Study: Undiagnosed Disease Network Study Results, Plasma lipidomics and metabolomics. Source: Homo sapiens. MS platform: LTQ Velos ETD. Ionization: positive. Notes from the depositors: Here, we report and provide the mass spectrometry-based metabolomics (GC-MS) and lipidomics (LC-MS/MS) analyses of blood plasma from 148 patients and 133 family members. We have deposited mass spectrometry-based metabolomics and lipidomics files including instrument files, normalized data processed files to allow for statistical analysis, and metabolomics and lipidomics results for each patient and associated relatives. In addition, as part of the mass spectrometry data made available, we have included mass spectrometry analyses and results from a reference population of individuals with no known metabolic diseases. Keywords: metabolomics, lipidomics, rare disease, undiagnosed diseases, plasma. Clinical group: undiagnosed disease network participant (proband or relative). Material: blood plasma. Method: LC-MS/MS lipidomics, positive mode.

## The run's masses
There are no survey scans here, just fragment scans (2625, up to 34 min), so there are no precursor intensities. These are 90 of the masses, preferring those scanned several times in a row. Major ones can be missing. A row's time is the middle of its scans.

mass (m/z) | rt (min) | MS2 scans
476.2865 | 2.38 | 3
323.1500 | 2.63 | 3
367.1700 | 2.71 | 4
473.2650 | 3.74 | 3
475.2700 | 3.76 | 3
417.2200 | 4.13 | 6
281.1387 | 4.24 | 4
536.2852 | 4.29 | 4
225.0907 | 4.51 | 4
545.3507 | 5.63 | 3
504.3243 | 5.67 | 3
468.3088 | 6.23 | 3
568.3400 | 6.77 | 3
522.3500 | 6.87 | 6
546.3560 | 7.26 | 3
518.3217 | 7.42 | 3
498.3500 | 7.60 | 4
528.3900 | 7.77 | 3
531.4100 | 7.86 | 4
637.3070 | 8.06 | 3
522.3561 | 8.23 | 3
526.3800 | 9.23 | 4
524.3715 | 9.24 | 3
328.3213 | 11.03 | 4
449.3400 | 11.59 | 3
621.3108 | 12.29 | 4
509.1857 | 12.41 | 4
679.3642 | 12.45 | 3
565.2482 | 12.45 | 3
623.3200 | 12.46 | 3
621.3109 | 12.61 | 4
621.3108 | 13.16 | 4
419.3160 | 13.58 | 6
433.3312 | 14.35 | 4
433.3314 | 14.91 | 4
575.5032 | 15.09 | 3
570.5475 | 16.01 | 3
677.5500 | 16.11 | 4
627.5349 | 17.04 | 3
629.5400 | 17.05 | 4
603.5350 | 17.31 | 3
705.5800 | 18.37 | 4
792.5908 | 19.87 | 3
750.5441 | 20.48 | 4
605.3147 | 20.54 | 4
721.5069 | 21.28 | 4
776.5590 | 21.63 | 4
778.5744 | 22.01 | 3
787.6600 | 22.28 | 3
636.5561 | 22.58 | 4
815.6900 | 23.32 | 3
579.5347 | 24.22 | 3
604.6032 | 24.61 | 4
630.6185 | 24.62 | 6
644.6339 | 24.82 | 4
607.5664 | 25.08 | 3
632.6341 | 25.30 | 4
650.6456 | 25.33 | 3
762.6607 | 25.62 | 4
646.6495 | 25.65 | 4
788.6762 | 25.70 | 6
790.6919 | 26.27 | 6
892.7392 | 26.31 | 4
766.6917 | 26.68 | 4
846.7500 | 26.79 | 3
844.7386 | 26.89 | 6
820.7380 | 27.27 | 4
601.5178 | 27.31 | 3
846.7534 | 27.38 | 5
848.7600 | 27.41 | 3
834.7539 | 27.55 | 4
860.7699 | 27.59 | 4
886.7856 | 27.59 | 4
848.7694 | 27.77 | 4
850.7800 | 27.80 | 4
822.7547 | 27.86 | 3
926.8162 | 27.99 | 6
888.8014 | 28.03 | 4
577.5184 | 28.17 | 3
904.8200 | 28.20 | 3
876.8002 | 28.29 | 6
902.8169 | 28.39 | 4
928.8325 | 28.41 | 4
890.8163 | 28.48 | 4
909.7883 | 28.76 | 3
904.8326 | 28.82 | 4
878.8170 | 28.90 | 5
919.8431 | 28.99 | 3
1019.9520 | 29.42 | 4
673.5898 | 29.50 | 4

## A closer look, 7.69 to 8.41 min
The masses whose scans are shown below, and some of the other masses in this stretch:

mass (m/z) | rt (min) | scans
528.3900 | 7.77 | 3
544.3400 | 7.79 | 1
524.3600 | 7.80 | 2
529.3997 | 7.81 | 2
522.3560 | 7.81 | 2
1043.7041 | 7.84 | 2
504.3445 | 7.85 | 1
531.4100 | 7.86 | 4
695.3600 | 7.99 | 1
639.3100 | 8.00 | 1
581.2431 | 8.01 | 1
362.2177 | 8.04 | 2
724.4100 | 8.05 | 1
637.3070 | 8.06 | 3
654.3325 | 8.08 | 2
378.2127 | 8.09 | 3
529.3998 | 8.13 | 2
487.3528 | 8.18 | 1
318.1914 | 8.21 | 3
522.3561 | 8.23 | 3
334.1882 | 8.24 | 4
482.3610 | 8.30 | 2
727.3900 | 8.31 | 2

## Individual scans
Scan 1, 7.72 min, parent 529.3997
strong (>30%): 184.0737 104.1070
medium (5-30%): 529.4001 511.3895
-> Precursor ion composition C32H53N2O4+; no structure assigned.
Fragment ions:
- m/z 104.1070 C5H14NO+
- m/z 511.3895 C32H51N2O3+ loss of H2O
- m/z 529.4001 C32H53N2O4+ precursor

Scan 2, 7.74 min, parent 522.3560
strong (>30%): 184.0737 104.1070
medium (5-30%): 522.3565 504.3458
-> [M+H]+ of LPC 18:1, C26H52NO7P (rule-based lipid annotation).
Fragment ions:
- m/z 104.1070 C5H14NO+
- m/z 184.0737 C5H15NO4P+
- m/z 504.3458 C26H51NO6P+ loss of H2O
- m/z 522.3565 C26H53NO7P+ precursor

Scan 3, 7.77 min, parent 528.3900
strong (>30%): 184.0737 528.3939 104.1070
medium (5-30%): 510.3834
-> By mass alone: 104.1070 C5H14NO+. Possible markers: 104.1070 (choline). No formula scored well. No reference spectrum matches.

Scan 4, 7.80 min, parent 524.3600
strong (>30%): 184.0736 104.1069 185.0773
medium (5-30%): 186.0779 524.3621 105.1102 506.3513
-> Ion formula probably C26H53NO7P+. The selected precursor is its M+2 isotope peak.

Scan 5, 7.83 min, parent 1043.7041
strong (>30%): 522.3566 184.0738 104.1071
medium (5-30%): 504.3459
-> Appears at about the same time as scan 2, and the two masses fit one molecule, C26H52NO7P, as [M+H]+ there and [2M+H]+ here. The ion is then C52H105N2O14P2+.
Fragment ions:
- m/z 104.1071 C5H14NO+
- m/z 184.0738 C5H15NO4P+

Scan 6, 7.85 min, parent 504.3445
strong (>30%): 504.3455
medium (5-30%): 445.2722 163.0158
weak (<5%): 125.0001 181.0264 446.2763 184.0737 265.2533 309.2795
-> Ion formula C26H51NO6P+; adduct and structure open.
Fragment ions:
- m/z 125.0001 C2H6O4P+
- m/z 163.0158 C5H8O4P+
- m/z 181.0264 C5H10O5P+
- m/z 184.0737 C5H15NO4P+
- m/z 265.2533 C18H33O+
- m/z 309.2795 C20H37O2+
- m/z 445.2722 C23H42O6P+ loss of C3H9N
- m/z 504.3455 C26H51NO6P+ precursor

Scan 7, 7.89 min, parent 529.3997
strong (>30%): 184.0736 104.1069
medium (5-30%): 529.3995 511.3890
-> Precursor loses H2O to 511.3890. Formula candidates: C32H53N2O4+, score 0.82; C25H58N2O7P+, score 0.15. If right, neutral C32H52N2O4, [M+H]+. If C32H53N2O4+: fragments: 511.3890 C32H51N2O3+, 104.1069 C5H14NO+. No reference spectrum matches.

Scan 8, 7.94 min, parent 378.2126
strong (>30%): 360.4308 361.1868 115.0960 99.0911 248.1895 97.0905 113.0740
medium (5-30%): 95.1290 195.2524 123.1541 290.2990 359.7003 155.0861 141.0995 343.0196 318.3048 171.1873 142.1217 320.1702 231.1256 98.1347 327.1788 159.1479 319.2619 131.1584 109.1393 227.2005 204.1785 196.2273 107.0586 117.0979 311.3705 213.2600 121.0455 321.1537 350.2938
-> Precursor loses NH3 to 361.1868. By mass alone: 155.0861 C12H11+, 99.0911 C5H11N2+. No formula scored well. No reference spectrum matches.

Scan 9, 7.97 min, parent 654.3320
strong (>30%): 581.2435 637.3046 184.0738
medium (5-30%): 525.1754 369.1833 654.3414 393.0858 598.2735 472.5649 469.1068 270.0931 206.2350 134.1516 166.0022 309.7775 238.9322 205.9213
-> Ion formula probably C33H54NO8P2+.
Fragment ions:
- m/z 184.0738 C5H15NO4P+
- m/z 369.1833 C19H30O5P+
- m/z 393.0858 C15H23O8P2+
- m/z 581.2435 C29H43O8P2+ loss of C4H11N
- m/z 637.3046 C33H51O8P2+ loss of NH3

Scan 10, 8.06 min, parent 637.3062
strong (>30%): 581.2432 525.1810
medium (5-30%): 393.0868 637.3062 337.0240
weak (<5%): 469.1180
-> Ion formula probably C33H51O8P2+. This ion alone may not settle the call.
Fragment ions:
- m/z 337.0240 C11H15O8P2+
- m/z 393.0868 C15H23O8P2+
- m/z 469.1180 C21H27O8P2+
- m/z 525.1810 C25H35O8P2+
- m/z 581.2432 C29H43O8P2+ loss of C4H8
- m/z 637.3062 C33H51O8P2+ precursor

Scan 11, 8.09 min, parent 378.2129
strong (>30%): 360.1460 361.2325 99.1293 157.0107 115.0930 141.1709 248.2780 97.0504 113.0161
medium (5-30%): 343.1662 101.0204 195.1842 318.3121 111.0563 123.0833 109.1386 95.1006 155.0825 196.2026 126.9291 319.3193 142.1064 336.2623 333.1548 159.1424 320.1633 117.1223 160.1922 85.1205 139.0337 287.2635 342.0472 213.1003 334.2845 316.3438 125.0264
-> Ion formula probably C17H32NO8+. This scan alone may not settle the call. Much of the strong signal is not assigned to this ion.

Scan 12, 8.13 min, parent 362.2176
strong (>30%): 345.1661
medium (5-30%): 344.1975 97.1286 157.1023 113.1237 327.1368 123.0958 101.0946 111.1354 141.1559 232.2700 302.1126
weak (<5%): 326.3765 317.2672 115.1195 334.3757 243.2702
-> Ion formula C17H32NO7+; adduct and structure open. This scan alone may not settle the call.

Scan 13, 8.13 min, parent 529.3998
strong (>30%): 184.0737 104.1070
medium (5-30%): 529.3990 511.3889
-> Precursor loses H2O to 511.3889. Formula candidates: C32H53N2O4+, score 0.84; C25H58N2O7P+, score 0.16. If right, neutral C32H52N2O4, [M+H]+. If C32H53N2O4+: fragment formulas: 511.3889 C32H51N2O3+, 104.1070 C5H14NO+. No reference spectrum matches.

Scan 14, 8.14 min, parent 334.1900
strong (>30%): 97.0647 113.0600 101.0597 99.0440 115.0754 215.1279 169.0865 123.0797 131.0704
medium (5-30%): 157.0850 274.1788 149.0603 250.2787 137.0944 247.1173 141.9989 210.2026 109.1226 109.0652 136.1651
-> By mass alone: 169.0865 C9H13O3+, 131.0704 C6H11O3+, 115.0754 C6H11O2+, 113.0600 C6H9O2+, 109.0652 C7H9O+, 101.0597 C5H9O2+, 99.0440 C5H7O2+, 97.0647 C6H9O+. No formula scored well. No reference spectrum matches.

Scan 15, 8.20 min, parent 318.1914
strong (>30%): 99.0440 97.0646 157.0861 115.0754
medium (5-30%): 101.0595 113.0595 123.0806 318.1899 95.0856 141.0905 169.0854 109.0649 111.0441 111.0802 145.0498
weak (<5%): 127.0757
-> C15H28NO6+; most likely C15H24O6 as [M+NH4]+. No structure assigned.
Fragment ions:
- m/z 95.0856 C7H11+
- m/z 97.0646 C6H9O+
- m/z 99.0440 C5H7O2+
- m/z 101.0595 C5H9O2+
- m/z 109.0649 C7H9O+
- m/z 111.0441 C6H7O2+
- m/z 111.0802 C7H11O+
- m/z 113.0595 C6H9O2+
- m/z 115.0754 C6H11O2+
- m/z 123.0806 C8H11O+
- m/z 127.0757 C7H11O2+
- m/z 141.0905 C8H13O2+
- m/z 145.0498 C6H9O4+
- m/z 157.0861 C8H13O3+
- m/z 169.0854 C9H13O3+
- m/z 318.1899 C15H28NO6+ precursor
Chance of each structure for C15H24O6 [M+NH4]+:
- CC=COC1C(C2COC(C)(C)O2)OC2OC(C)(C)OC21 0.11
- not listed 0.89

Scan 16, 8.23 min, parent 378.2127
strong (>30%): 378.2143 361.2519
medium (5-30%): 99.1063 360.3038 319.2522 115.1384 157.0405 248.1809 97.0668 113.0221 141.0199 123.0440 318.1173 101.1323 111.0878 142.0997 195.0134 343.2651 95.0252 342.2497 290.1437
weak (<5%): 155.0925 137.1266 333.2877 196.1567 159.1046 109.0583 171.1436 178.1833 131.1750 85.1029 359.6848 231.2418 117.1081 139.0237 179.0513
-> Ion formula probably C17H32NO8+. This scan alone may not settle the call.

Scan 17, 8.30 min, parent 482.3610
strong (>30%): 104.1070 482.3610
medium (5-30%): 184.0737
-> Likely the lipid LPC O-16:0 (C24H52NO6P, [M+H]+).
Fragment ions:
- m/z 104.1070 C5H14NO+
- m/z 184.0737 C5H15NO4P+
- m/z 482.3610 C24H53NO6P+ precursor

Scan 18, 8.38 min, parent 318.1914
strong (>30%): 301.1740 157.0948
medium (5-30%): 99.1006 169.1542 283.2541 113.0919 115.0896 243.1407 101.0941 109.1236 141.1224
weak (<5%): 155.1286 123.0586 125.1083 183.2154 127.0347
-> Ion formula C15H28NO6+; adduct and structure open. This scan alone may not settle the call. Much of the strong signal is not assigned to this ion.

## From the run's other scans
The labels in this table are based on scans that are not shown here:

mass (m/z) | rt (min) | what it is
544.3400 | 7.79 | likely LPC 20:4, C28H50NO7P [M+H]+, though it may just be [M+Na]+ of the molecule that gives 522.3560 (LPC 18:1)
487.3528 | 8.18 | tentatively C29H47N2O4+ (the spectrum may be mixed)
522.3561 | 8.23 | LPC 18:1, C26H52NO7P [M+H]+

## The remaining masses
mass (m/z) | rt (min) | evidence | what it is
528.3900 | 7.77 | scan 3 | unlabelled
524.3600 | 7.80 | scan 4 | perhaps an isotope peak of C26H53NO7P+
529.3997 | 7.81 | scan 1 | C32H53N2O4+
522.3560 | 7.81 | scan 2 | LPC 18:1, C26H52NO7P [M+H]+
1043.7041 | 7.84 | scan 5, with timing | probably [2M+H]+ of the molecule that gives 522.3560 (LPC 18:1)
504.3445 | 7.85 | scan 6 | C26H51NO6P+
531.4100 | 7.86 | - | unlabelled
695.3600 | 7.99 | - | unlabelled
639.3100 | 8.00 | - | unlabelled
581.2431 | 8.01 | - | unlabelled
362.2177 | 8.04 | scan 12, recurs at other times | probably C17H32NO7+ (perhaps background, or a peak's tail)
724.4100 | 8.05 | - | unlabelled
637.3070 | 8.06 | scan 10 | tentatively C33H51O8P2+
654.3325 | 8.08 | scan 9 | tentatively C33H54NO8P2+
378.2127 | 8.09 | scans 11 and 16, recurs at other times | tentatively C17H32NO8+ (the spectrum may be mixed) (perhaps background, or a peak's tail)
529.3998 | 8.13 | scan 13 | unlabelled
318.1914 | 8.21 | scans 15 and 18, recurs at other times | probably C15H24O6 [M+NH4]+ (perhaps background, or a peak's tail)
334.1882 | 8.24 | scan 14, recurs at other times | unlabelled (perhaps background, or a peak's tail)
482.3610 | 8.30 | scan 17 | likely LPC O-16:0, C24H52NO6P [M+H]+
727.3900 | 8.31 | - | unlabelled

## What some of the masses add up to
- At 7.81 min, 2 masses probably come from one molecule, LPC 18:1 (C26H52NO7P): 522.3560 [M+H]+ and 1043.7041 [2M+H]+.